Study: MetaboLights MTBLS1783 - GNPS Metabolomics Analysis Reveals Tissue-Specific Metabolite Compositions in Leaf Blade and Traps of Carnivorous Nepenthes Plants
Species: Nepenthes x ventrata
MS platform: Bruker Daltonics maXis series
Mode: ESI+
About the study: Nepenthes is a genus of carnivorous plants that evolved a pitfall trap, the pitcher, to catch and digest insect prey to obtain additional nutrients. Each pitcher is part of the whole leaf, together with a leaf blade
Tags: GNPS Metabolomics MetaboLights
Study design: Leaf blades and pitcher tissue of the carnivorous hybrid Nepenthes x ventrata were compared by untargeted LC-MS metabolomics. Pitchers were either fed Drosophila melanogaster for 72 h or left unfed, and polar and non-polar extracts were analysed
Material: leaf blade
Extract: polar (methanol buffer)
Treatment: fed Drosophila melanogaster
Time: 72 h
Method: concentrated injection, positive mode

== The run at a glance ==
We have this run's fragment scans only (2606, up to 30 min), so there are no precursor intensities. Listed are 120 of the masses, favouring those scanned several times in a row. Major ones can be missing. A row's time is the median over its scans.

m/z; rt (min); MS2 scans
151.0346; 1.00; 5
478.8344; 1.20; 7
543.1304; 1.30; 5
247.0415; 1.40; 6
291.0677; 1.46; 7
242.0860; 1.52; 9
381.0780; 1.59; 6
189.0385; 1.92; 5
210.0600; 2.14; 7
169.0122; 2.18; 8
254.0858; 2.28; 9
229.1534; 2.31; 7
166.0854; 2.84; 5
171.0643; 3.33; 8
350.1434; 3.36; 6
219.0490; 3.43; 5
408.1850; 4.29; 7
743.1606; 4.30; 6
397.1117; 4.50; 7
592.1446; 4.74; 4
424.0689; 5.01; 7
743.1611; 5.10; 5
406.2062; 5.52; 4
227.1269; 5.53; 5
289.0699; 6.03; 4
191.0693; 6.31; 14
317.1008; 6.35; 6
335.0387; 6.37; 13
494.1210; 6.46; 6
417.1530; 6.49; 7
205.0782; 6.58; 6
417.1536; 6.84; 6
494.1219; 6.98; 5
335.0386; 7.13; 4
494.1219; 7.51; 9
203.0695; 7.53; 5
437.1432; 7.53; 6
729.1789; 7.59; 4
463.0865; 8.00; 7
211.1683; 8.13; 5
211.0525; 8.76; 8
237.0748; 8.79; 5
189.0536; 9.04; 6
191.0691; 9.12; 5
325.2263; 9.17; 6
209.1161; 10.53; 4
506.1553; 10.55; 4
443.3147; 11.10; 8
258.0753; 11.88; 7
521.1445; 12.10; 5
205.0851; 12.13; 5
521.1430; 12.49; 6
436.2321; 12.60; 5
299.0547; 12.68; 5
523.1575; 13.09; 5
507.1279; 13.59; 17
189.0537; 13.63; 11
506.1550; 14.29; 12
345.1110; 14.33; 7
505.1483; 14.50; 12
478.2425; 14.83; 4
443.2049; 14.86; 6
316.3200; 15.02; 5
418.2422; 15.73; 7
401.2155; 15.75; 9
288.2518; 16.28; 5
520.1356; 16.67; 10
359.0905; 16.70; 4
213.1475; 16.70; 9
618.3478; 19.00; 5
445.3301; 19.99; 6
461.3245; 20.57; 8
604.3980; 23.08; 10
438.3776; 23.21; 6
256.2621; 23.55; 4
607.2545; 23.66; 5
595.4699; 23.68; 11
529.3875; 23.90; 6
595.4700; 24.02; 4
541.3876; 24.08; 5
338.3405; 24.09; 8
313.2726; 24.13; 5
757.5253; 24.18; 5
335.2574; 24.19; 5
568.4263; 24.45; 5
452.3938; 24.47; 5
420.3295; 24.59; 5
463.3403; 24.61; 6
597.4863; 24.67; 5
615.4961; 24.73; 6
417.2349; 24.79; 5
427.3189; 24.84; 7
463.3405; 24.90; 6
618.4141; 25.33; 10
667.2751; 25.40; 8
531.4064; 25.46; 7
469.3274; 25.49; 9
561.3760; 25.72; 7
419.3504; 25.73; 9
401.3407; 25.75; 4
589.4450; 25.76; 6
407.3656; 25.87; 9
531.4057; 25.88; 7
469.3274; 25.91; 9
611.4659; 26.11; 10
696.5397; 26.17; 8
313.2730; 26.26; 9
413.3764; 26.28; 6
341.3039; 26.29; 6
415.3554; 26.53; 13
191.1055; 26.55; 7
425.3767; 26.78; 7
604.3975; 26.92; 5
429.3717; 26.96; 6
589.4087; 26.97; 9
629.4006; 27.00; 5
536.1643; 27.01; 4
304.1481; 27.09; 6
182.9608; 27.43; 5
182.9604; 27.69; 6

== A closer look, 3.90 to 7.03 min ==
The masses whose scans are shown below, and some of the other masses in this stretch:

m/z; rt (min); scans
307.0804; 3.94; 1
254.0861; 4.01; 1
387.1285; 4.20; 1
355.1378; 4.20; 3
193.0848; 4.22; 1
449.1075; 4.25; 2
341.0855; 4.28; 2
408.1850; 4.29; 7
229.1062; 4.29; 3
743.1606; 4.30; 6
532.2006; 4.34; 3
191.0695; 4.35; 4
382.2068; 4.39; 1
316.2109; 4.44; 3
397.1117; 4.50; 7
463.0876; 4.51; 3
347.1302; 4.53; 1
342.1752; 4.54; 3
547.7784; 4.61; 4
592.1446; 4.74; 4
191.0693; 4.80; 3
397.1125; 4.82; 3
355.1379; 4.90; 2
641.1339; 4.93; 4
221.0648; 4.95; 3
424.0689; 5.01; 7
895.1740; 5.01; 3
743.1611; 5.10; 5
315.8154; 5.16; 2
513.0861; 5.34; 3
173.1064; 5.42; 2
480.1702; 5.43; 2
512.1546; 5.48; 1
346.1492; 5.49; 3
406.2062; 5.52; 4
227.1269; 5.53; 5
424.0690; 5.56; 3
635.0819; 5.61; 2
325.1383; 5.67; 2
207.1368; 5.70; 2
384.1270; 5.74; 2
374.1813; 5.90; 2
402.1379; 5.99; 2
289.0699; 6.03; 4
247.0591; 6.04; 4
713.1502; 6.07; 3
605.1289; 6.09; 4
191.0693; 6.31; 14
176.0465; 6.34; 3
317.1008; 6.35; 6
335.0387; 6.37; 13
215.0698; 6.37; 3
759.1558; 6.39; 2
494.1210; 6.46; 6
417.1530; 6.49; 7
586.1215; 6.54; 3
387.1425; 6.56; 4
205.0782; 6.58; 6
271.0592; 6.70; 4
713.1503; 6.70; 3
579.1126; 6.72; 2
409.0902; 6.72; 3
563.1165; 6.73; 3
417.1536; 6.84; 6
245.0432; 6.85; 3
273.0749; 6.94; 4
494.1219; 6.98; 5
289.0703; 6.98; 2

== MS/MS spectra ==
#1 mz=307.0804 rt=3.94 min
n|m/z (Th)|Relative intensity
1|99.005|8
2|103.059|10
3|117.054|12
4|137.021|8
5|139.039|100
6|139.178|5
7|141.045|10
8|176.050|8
Ion C15H15O7+, likely [M+H]+ of C15H14O7; structure open. Estimated probability 0.74.
Chance of each structure for C15H14O7 [M+H]+: Epigallocatechin, Oc1cc(O)c2c(c1)OC(c1cc(O)c(O)c(O)c1)C(O)C2 35% | none of these 65%
Fragment ions: 117.054 C5H9O3+ (loss of C10H6O4) | 139.039 C7H7O3+ (loss of C8H8O4)

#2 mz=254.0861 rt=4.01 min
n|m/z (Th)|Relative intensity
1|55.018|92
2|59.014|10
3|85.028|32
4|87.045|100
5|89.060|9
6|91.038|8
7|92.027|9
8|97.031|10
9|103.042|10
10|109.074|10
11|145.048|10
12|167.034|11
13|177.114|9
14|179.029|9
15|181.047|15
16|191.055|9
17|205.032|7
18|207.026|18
Tentative composition C8H16NO8+. The call may need more than this one scan. Estimated probability 0.77.
Fragment ions: 55.018 C3H3O+ (loss of C5H13NO7) | 85.028 C4H5O2+ (loss of C4H11NO6) | 87.045 C4H7O2+ (loss of C4H9NO6) | 89.060 C4H9O2+ (loss of C4H7NO6) | 91.038 C3H7O3+ (loss of C5H9NO5) | 145.048 C6H9O4+ (loss of C2H7NO4) | 191.055 C7H11O6+ (loss of CH5NO2)

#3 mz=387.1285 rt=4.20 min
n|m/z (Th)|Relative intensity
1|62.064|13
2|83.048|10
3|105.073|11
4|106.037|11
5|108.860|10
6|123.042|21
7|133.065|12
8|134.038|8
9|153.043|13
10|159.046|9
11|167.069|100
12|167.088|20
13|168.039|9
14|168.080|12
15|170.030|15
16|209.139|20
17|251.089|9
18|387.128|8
Tentative composition C17H23O10+. This scan alone may not settle the call.

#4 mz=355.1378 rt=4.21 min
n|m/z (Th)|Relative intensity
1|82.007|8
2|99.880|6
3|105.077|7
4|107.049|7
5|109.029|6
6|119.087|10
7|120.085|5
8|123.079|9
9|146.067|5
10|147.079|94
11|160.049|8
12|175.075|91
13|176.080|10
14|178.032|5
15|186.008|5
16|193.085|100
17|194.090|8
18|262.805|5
Precursor loses C6H10O5 to 193.085, C6H12O6 to 175.075. By mass alone: 160.049 C8H6N3O+, 107.049 C7H7O+. No formula scored well. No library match.

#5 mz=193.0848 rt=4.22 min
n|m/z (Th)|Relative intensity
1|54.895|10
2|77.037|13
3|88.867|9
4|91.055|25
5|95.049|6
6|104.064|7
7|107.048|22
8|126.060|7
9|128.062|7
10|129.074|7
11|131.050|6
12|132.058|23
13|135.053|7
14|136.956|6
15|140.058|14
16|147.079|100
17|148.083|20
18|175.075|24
Ion C11H13O3+, likely [M+H]+ of C11H12O3; structure open. This scan alone may not settle the call. Estimated probability 0.74.
Fragment ions: 91.055 C7H7+ (loss of C4H6O3) | 95.049 C6H7O+ (loss of C5H6O2) | 147.079 C10H11O+ (loss of CH2O2) | 175.075 C11H11O2+ (loss of H2O)

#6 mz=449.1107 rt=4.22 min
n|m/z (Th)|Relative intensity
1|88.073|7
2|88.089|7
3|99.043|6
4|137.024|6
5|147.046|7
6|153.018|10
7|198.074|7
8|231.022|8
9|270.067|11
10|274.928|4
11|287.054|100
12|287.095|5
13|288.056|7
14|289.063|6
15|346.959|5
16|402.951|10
Ranked ion formulas (unconfirmed): C19H21N4O7S+ 0.31. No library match.

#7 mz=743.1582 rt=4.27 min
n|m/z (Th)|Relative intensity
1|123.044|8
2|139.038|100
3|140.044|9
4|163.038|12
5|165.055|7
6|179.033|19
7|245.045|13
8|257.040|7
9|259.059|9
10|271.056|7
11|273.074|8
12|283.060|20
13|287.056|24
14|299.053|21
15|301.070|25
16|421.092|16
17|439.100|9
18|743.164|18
Tentative composition C35H35O16S+. This scan alone may not settle the call. Estimated probability 0.74.
Fragment ions: 123.044 C7H7O2+ | 163.038 C9H7O3+ | 165.055 C9H9O3+ | 179.033 C9H7O4+ | 259.059 C14H11O5+ | 271.056 C19H11S+ | 273.074 C19H13S+ | 283.060 C16H11O5+ | 287.056 C12H15O6S+ | 299.053 C20H11OS+ | 301.070 C16H13O6+ | 743.164 precursor

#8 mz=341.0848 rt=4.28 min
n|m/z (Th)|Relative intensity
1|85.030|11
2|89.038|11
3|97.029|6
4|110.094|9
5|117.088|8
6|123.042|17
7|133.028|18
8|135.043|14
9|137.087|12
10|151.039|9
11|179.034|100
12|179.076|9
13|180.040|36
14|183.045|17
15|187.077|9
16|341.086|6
Composition C15H17O9+; not identified further. This scan alone may not settle the call. Estimated probability 0.92.
Chance of each structure for C15H16O9 [M+H]+: Esculin, O=c1ccc2cc(OC3OC(CO)C(O)C(O)C3O)c(O)cc2o1 13% | O=c1ccc2c(O)cc(OC3OC(CO)C(O)C(O)C3O)cc2o1 7% | Daphnin, O=c1ccc2ccc(OC3OC(CO)C(O)C(O)C3O)c(O)c2o1 6% | none of these 74%
Fragment ions: 89.038 C7H5+ | 97.029 C5H5O2+ | 133.028 C8H5O2+ | 135.043 C8H7O2+ | 151.039 C8H7O3+ (loss of C7H10O6) | 179.034 C9H7O4+ (loss of C6H10O5) | 180.040 C9H8O4+• | 341.086 precursor

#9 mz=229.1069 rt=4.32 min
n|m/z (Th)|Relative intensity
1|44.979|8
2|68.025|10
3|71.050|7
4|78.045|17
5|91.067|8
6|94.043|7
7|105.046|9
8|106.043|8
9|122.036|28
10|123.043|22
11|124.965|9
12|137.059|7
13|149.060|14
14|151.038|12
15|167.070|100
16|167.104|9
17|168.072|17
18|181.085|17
Ion C11H17O5+, likely [M+H]+ of C11H16O5; structure open. Estimated probability 0.80.
Chance of each structure for C11H16O5 [M+H]+: chlamydospordiol, COc1cc(=O)oc(C(C)C(C)O)c1CO 7% | 3-(4-hydroxy-3,5-dimethoxyphenyl)propane-1,2-diol, COc1cc(CC(O)CO)cc(OC)c1O 6% | none of these 87%
Fragment ions: 122.036 C7H6O2+• | 123.043 C7H7O2+ (loss of C4H10O3) | 137.059 C8H9O2+ (loss of C3H8O3) | 149.060 C9H9O2+ | 167.070 C9H11O3+ (loss of C2H6O2) | 181.085 C10H13O3+ (loss of CH4O2)

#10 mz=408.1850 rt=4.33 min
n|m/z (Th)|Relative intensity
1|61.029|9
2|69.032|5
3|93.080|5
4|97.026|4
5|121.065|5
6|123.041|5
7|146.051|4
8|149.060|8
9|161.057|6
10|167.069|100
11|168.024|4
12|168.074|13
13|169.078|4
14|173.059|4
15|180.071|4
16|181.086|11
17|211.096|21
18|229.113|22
Ion C17H30NO10+, likely [M+NH4]+ of C17H26O10; structure open. Estimated probability 0.79.
Fragment ions: 61.029 C2H5O2+ | 121.065 C8H9O+ | 149.060 C9H9O2+ | 167.069 C9H11O3+ | 173.059 C11H9O2+ | 181.086 C10H13O3+ | 211.096 C11H15O4+ (loss of C6H15NO6)

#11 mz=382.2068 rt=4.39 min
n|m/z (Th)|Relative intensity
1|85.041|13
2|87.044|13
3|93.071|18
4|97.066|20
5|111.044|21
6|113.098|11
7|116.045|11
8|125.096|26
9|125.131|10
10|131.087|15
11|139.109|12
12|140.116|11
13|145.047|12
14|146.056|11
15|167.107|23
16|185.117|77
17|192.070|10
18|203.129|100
Tentative composition C16H32NO9+. This scan alone may not settle the call.

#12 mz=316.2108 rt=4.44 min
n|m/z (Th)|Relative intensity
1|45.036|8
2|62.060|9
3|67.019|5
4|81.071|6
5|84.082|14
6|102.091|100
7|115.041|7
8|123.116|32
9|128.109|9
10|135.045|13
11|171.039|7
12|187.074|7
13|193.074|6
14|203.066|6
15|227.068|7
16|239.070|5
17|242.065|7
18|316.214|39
Ion C16H30NO5+, likely [M+H]+ of C16H29NO5; structure open. This scan alone may not settle the call. Estimated probability 0.78.
Chance of each structure for C16H29NO5 [M+H]+: COC(=O)CCC(=O)OCCN1C(C)(C)CC(O)CC1(C)C 24% | none of these 76%
Fragment ions: 62.060 C2H8NO+ | 102.091 C5H12NO+ | 123.116 C9H15+ (loss of C7H15NO5) | 316.214 precursor

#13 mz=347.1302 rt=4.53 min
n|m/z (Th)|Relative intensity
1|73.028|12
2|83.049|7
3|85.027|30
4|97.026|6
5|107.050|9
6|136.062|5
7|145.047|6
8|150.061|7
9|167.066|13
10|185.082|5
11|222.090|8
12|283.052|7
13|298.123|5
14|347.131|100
Tentative composition C13H24NaO9+. Estimated probability 0.51.
Chance of each structure for C13H24O9 [M+Na]+: CC1OC(C)C(OC2OC(CO)C(O)C(O)C2O)C(O)C1O 34% | none of these 66%
Fragment ions: 73.028 C3H5O2+ | 83.049 C5H7O+ | 85.027 C4H5O2+ | 97.026 C3H6NaO2+ | 145.047 C4H10NaO4+ | 347.131 precursor

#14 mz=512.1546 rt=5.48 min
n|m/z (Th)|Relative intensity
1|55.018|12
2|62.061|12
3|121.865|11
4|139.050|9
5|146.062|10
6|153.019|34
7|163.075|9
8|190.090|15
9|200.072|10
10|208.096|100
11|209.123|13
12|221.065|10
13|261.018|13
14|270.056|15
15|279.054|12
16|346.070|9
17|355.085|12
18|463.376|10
By mass alone: 139.050 C6H7N2O2+, 55.018 C3H3O+. No formula scored well. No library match.

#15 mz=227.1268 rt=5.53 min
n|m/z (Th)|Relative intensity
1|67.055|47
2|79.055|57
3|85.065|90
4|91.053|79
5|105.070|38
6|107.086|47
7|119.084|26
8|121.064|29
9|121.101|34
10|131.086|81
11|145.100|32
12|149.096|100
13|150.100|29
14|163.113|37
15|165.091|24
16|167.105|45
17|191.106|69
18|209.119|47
Composition C12H19O4+; not identified further. Estimated probability 1.00. Likely class: Fatty Acyls. May be an in-source fragment.
Fragment ions: 67.055 C5H7+ (loss of C7H12O4) | 79.055 C6H7+ (loss of C6H12O4) | 85.065 C5H9O+ (loss of C7H10O3) | 91.053 C7H7+ (loss of C5H12O4) | 105.070 C8H9+ (loss of C4H10O4) | 107.086 C8H11+ (loss of C4H8O4) | 119.084 C9H11+ (loss of C3H8O4) | 121.064 C8H9O+ (loss of C4H10O3) | 121.101 C9H13+ (loss of C3H6O4) | 131.086 C10H11+ | 145.100 C11H13+ | 149.096 C10H13O+ (loss of C2H6O3) | 165.091 C10H13O2+ (loss of C2H6O2) | 191.106 C12H15O2+ (loss of 2 H2O)

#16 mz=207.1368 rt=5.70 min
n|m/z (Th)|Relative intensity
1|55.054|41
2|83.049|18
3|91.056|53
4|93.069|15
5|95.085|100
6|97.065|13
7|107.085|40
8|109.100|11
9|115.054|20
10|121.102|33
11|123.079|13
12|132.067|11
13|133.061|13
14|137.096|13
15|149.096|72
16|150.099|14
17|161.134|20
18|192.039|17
Composition C13H19O2+; not identified further. Estimated probability 1.00.
Fragment ions: 55.054 C4H7+ (loss of C9H12O2) | 83.049 C5H7O+ (loss of C8H12O) | 93.069 C7H9+ (loss of C6H10O2) | 95.085 C7H11+ (loss of C6H8O2) | 97.065 C6H9O+ (loss of C7H10O) | 107.085 C8H11+ (loss of C5H8O2) | 109.100 C8H13+ (loss of C5H6O2) | 123.079 C8H11O+ (loss of C5H8O) | 137.096 C9H13O+ (loss of C4H6O) | 149.096 C10H13O+ (loss of C3H6O)

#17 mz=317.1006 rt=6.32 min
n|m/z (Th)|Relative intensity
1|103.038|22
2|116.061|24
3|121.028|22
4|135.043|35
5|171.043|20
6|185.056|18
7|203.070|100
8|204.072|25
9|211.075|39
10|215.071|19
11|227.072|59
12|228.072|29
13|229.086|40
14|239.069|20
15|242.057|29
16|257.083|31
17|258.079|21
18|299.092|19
Composition C17H17O6+; not identified further. Estimated probability 0.99.
Chance of each structure for C17H16O6 [M+H]+: COc1ccc2c(c1)C(=O)C1=C(CC(CC(=O)O)OC1C)C2=O 8% | COc1ccc2c(c1)C(=O)C1=C(C2=O)C(C)OC(CC(=O)O)C1 7% | COc1cccc2c1C(=O)C1=C(CC(CC(=O)O)OC1C)C2=O 5% | none of these 80%
Fragment ions: 103.038 C4H7O3+ | 116.061 C9H8+• | 121.028 C7H5O2+ (loss of C10H12O4) | 135.043 C8H7O2+ (loss of C9H10O4) | 171.043 C11H7O2+ (loss of C6H10O4) | 203.070 C12H11O3+ (loss of C5H6O3) | 211.075 C14H11O2+ (loss of C3H6O4) | 229.086 C14H13O3+ (loss of C3H4O3) | 239.069 C15H11O3+ (loss of C2H6O3) | 242.057 C14H10O4+•

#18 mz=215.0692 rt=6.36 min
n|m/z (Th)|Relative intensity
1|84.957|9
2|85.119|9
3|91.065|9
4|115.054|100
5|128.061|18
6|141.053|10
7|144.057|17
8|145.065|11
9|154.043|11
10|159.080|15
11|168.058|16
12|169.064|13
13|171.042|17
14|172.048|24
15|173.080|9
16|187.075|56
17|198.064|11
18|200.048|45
Composition C13H11O3+; not identified further. Estimated probability 0.98.
Fragment ions: 115.054 C9H7+ (loss of C4H4O3) | 128.061 C10H8+• | 144.057 C10H8O+• | 145.065 C10H9O+ (loss of C3H2O2) | 159.080 C11H11O+ (loss of C2O2) | 169.064 C12H9O+ (loss of CH2O2) | 187.075 C12H11O2+ (loss of CO)

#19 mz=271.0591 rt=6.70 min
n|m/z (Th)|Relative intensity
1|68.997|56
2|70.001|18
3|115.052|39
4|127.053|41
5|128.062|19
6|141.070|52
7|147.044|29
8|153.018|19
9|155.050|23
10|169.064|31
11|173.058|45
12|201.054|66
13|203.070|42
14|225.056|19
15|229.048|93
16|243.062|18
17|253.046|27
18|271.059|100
Composition C15H11O5+; not identified further. Estimated probability 1.00.
Fragment ions: 68.997 C3HO2+ | 127.053 C10H7+ (loss of C5H4O5) | 128.062 C10H8+• | 141.070 C11H9+ (loss of C4H2O5) | 147.044 C9H7O2+ (loss of C6H4O3) | 153.018 C7H5O4+ (loss of C8H6O) | 169.064 C12H9O+ (loss of C3H2O4) | 201.054 C12H9O3+ (loss of C3H2O2) | 229.048 C13H9O4+ (loss of C2H2O) | 271.059 precursor

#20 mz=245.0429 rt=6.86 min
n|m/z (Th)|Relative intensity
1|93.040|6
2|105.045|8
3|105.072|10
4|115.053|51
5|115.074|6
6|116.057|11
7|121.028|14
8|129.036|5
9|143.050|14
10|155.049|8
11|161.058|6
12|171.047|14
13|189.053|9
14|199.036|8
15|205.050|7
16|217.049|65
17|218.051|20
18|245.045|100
Composition C13H9O5+; not identified further. This scan alone may not settle the call. Estimated probability 0.97.
Chance of each structure for C13H8O5 [M+H]+: 7,8-Dihydroxy-1-methylnaphtho[2,3-c]furan-4,9-dione, Cc1occ2c1C(=O)c1c(ccc(O)c1O)C2=O 9% | Urolithin C, O=c1oc2cc(O)ccc2c2cc(O)c(O)cc12 5% | none of these 86%
Fragment ions: 115.053 C9H7+ (loss of C4H2O5) | 121.028 C7H5O2+ (loss of C6H4O3) | 143.050 C10H7O+ (loss of C3H2O4) | 155.049 C11H7O+ (loss of C2H2O4) | 217.049 C12H9O4+ (loss of CO) | 245.045 precursor

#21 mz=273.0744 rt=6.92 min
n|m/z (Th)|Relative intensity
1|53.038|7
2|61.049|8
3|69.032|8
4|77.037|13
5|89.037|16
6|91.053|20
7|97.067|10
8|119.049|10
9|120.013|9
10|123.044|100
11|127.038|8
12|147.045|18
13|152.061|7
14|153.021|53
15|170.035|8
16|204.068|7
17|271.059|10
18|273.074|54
Ion C15H13O5+, likely [M+H]+ of C15H12O5; structure open.

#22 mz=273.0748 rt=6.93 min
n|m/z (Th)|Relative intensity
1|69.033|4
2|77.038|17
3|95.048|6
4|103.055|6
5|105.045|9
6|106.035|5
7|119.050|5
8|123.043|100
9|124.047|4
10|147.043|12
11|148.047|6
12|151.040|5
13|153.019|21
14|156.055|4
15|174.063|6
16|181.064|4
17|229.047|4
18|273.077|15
Ion C15H13O5+, likely [M+H]+ of C15H12O5; structure open. This scan alone may not settle the call. Estimated probability 0.71.
Fragment ions: 77.038 C6H5+ (loss of C9H8O5) | 95.048 C6H7O+ (loss of C9H6O4) | 119.050 C8H7O+ (loss of C7H6O4) | 123.043 C7H7O2+ (loss of C8H6O3) | 147.043 C9H7O2+ (loss of C6H6O3) | 273.077 precursor

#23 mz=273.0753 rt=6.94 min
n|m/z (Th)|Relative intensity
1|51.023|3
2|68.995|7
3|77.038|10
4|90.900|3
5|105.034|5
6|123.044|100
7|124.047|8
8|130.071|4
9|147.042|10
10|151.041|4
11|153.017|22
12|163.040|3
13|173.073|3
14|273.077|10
Ion C15H13O5+, likely [M+H]+ of C15H12O5; structure open. This scan alone may not settle the call. Estimated probability 0.71.
Fragment ions: 77.038 C6H5+ (loss of C9H8O5) | 105.034 C7H5O+ (loss of C8H8O4) | 123.044 C7H7O2+ (loss of C8H6O3) | 273.077 precursor

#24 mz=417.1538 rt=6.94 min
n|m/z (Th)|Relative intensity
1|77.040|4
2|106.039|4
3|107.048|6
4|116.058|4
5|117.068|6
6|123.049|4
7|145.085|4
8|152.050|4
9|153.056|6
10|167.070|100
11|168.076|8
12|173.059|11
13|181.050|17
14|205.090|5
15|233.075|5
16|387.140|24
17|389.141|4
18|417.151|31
Ion C22H25O8+, likely [M+H]+ of C22H24O8; structure open. This scan alone may not settle the call. Estimated probability 0.73.
Fragment ions: 107.048 C7H7O+ | 167.070 C9H11O3+ | 173.059 C11H9O2+ | 181.050 C9H9O4+ | 417.151 precursor

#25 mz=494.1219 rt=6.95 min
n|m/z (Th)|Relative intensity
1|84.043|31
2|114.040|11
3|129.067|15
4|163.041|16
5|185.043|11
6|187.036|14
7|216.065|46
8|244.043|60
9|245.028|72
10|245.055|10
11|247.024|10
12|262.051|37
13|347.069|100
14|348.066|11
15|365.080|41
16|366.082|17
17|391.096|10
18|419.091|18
Ion C21H24N3O9S+, likely [M+H]+ of C21H23N3O9S; structure open. Estimated probability 0.76. Likely class: Carboxylic acids and derivatives.
Chance of each structure for C21H23N3O9S [M+H]+: CC1=C(SCC(NC(=O)CCC(N)C(=O)O)C(=O)NCC(=O)O)C(=O)c2c(O)cccc2C1=O 50% | none of these 50%
Fragment ions: 84.043 C4H6NO+ | 185.043 C6H7N3O4+• | 244.043 C13H10NO2S+ | 245.028 C9H9O8+ | 245.055 C12H9N2O4+ | 347.069 C16H15N2O5S+ (loss of C5H9NO4) | 348.066 C17H16O6S+• | 365.080 C16H17N2O6S+ (loss of C5H7NO3) | 391.096 C18H19N2O6S+ (loss of C3H5NO3) | 419.091 C19H19N2O7S+ (loss of C2H5NO2)

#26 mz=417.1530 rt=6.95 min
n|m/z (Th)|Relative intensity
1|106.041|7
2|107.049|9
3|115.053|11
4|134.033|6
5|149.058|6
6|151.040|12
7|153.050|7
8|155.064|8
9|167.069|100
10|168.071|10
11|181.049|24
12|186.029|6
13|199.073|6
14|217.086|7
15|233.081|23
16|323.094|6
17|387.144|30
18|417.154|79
Tentative composition C22H25O8+. Estimated probability 0.69.
Fragment ions: 107.049 C7H7O+ | 115.053 C9H7+ | 167.069 C9H11O3+ | 181.049 C9H9O4+ | 217.086 C13H13O3+ | 233.081 C13H13O4+ (loss of C9H12O4) | 387.144 C21H23O7+ (loss of CH2O) | 417.154 precursor

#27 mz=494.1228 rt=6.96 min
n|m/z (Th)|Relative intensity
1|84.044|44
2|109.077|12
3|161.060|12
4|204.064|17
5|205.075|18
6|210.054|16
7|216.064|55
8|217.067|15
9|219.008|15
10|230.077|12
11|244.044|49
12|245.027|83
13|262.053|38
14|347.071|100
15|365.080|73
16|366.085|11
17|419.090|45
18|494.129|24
Tentative composition C21H24N3O9S+. Estimated probability 0.55.
Chance of each structure for C21H23N3O9S [M+H]+: CC1=C(SCC(NC(=O)CCC(N)C(=O)O)C(=O)NCC(=O)O)C(=O)c2c(O)cccc2C1=O 12% | none of these 88%
Fragment ions: 84.044 C4H6NO+ | 161.060 C10H9O2+ | 205.075 C14H9N2+ | 230.077 C8H12N3O5+ | 244.044 C9H10NO7+ | 245.027 C7H7N3O7+• | 262.053 C13H12NO3S+ | 347.071 C19H13N3O2S+• | 365.080 C16H17N2O6S+ (loss of C5H7NO3) | 419.090 C19H19N2O7S+ (loss of C2H5NO2)

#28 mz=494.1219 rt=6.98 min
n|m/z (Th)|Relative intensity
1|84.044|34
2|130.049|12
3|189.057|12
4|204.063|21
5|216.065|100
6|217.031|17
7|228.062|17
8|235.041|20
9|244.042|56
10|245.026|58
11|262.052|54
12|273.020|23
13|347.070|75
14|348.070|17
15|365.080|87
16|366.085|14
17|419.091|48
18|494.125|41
Ion C21H24N3O9S+, likely [M+H]+ of C21H23N3O9S; structure open. Estimated probability 0.79.
Chance of each structure for C21H23N3O9S [M+H]+: CC1=C(SCC(NC(=O)CCC(N)C(=O)O)C(=O)NCC(=O)O)C(=O)c2c(O)cccc2C1=O 50% | none of these 50%
Fragment ions: 84.044 C4H6NO+ | 130.049 C5H8NO3+ | 217.031 C12H9O2S+ | 228.062 C10H12O6+• | 235.041 C12H11O3S+ | 244.042 C13H10NO2S+ | 245.026 C13H9O3S+ | 262.052 C13H12NO3S+ | 273.020 C14H9O4S+ | 347.070 C16H15N2O5S+ (loss of C5H9NO4) | 348.070 C16H14NO8+ (loss of C5H10N2OS) | 365.080 C16H17N2O6S+ (loss of C5H7NO3) | 419.091 C19H19N2O7S+ (loss of C2H5NO2) | 494.125 precursor

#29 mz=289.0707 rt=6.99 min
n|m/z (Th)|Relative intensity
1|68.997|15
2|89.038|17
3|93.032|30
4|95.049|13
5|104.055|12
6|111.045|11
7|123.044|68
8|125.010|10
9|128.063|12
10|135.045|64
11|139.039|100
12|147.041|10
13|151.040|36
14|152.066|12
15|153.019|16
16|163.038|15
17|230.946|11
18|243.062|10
Ion C15H13O6+, likely [M+H]+ of C15H12O6; structure open. This scan alone may not settle the call. Estimated probability 0.74.
Fragment ions: 68.997 C3HO2+ | 89.038 C7H5+ | 93.032 C6H5O+ (loss of C9H8O5) | 95.049 C6H7O+ (loss of C9H6O5) | 123.044 C7H7O2+ (loss of C8H6O4) | 135.045 C8H7O2+ (loss of C7H6O4) | 139.039 C7H7O3+ (loss of C8H6O3) | 163.038 C9H7O3+ (loss of C6H6O3)

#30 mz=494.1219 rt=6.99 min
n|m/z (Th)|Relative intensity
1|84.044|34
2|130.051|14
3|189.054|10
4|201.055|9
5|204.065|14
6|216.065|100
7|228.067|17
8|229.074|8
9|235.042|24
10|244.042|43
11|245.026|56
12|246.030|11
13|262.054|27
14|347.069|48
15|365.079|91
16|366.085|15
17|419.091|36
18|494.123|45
Ion C21H24N3O9S+, likely [M+H]+ of C21H23N3O9S; structure open. Estimated probability 0.79.
Chance of each structure for C21H23N3O9S [M+H]+: CC1=C(SCC(NC(=O)CCC(N)C(=O)O)C(=O)NCC(=O)O)C(=O)c2c(O)cccc2C1=O 50% | none of these 50%
Fragment ions: 84.044 C4H6NO+ | 189.054 C11H9O3+ | 204.065 C11H10NO3+ | 229.074 C7H17O6S+ | 235.042 C12H11O3S+ | 244.042 C13H10NO2S+ | 245.026 C13H9O3S+ | 262.054 C13H12NO3S+ | 347.069 C16H15N2O5S+ (loss of C5H9NO4) | 365.079 C16H17N2O6S+ (loss of C5H7NO3) | 419.091 C19H19N2O7S+ (loss of C2H5NO2) | 494.123 precursor

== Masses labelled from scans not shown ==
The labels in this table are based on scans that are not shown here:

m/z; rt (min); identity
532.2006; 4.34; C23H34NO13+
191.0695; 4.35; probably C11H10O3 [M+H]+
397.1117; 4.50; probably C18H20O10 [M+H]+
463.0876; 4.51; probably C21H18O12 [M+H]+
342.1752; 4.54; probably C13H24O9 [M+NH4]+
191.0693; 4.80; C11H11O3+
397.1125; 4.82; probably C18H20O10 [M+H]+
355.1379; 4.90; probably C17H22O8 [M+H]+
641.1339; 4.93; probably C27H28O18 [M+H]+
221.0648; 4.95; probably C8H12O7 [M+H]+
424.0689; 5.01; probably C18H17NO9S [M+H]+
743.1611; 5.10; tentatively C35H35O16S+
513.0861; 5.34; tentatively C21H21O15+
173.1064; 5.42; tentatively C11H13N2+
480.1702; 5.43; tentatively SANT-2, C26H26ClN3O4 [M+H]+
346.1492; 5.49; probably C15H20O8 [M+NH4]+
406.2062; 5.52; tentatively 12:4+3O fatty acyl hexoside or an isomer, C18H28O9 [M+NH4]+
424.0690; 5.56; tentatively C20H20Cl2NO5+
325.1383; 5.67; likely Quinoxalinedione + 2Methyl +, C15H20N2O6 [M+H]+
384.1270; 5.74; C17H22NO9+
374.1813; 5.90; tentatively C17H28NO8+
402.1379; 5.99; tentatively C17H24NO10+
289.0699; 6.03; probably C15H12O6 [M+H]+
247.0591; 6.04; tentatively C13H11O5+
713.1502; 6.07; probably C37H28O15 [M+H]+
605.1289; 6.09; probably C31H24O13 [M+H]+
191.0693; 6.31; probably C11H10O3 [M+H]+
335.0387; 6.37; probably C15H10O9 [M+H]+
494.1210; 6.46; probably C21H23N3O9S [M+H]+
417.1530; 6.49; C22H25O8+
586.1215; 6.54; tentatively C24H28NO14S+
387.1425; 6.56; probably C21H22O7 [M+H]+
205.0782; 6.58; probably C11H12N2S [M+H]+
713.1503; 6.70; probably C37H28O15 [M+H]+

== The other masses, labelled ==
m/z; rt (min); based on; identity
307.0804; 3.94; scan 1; probably C15H14O7 [M+H]+
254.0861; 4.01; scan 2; tentatively C8H16NO8+
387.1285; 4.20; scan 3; tentatively C17H23O10+
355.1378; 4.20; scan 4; not assigned
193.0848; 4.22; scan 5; probably C11H12O3 [M+H]+
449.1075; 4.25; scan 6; not assigned
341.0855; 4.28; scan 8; probably C15H17O9+
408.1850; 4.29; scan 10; probably C17H26O10 [M+NH4]+
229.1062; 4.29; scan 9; probably C11H16O5 [M+H]+
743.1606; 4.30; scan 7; tentatively C35H35O16S+
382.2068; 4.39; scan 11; tentatively C16H32NO9+
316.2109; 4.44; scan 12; probably C16H29NO5 [M+H]+
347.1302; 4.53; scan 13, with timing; probably [M+Na]+ of the molecule that gives 342.1752 (C13H24O9)
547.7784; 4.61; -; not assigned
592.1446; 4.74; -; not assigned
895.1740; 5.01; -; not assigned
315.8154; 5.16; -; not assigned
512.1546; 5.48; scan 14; not assigned
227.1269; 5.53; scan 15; C12H19O4+
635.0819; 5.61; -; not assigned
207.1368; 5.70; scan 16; C13H19O2+
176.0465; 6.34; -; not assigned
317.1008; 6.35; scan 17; C17H17O6+
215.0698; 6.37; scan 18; C13H11O3+
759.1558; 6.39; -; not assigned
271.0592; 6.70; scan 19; C15H11O5+
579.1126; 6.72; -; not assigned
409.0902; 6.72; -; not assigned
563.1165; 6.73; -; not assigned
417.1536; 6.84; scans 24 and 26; probably C22H24O8 [M+H]+
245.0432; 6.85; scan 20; probably C13H9O5+
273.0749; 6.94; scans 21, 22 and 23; probably C15H12O5 [M+H]+
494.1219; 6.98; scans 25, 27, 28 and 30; probably C21H23N3O9S [M+H]+
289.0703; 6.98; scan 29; probably C15H12O6 [M+H]+

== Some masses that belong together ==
- At 4.54 min, 2 masses probably come from one molecule, C13H24O9: 342.1752 [M+NH4]+ and 347.1302 [M+Na]+.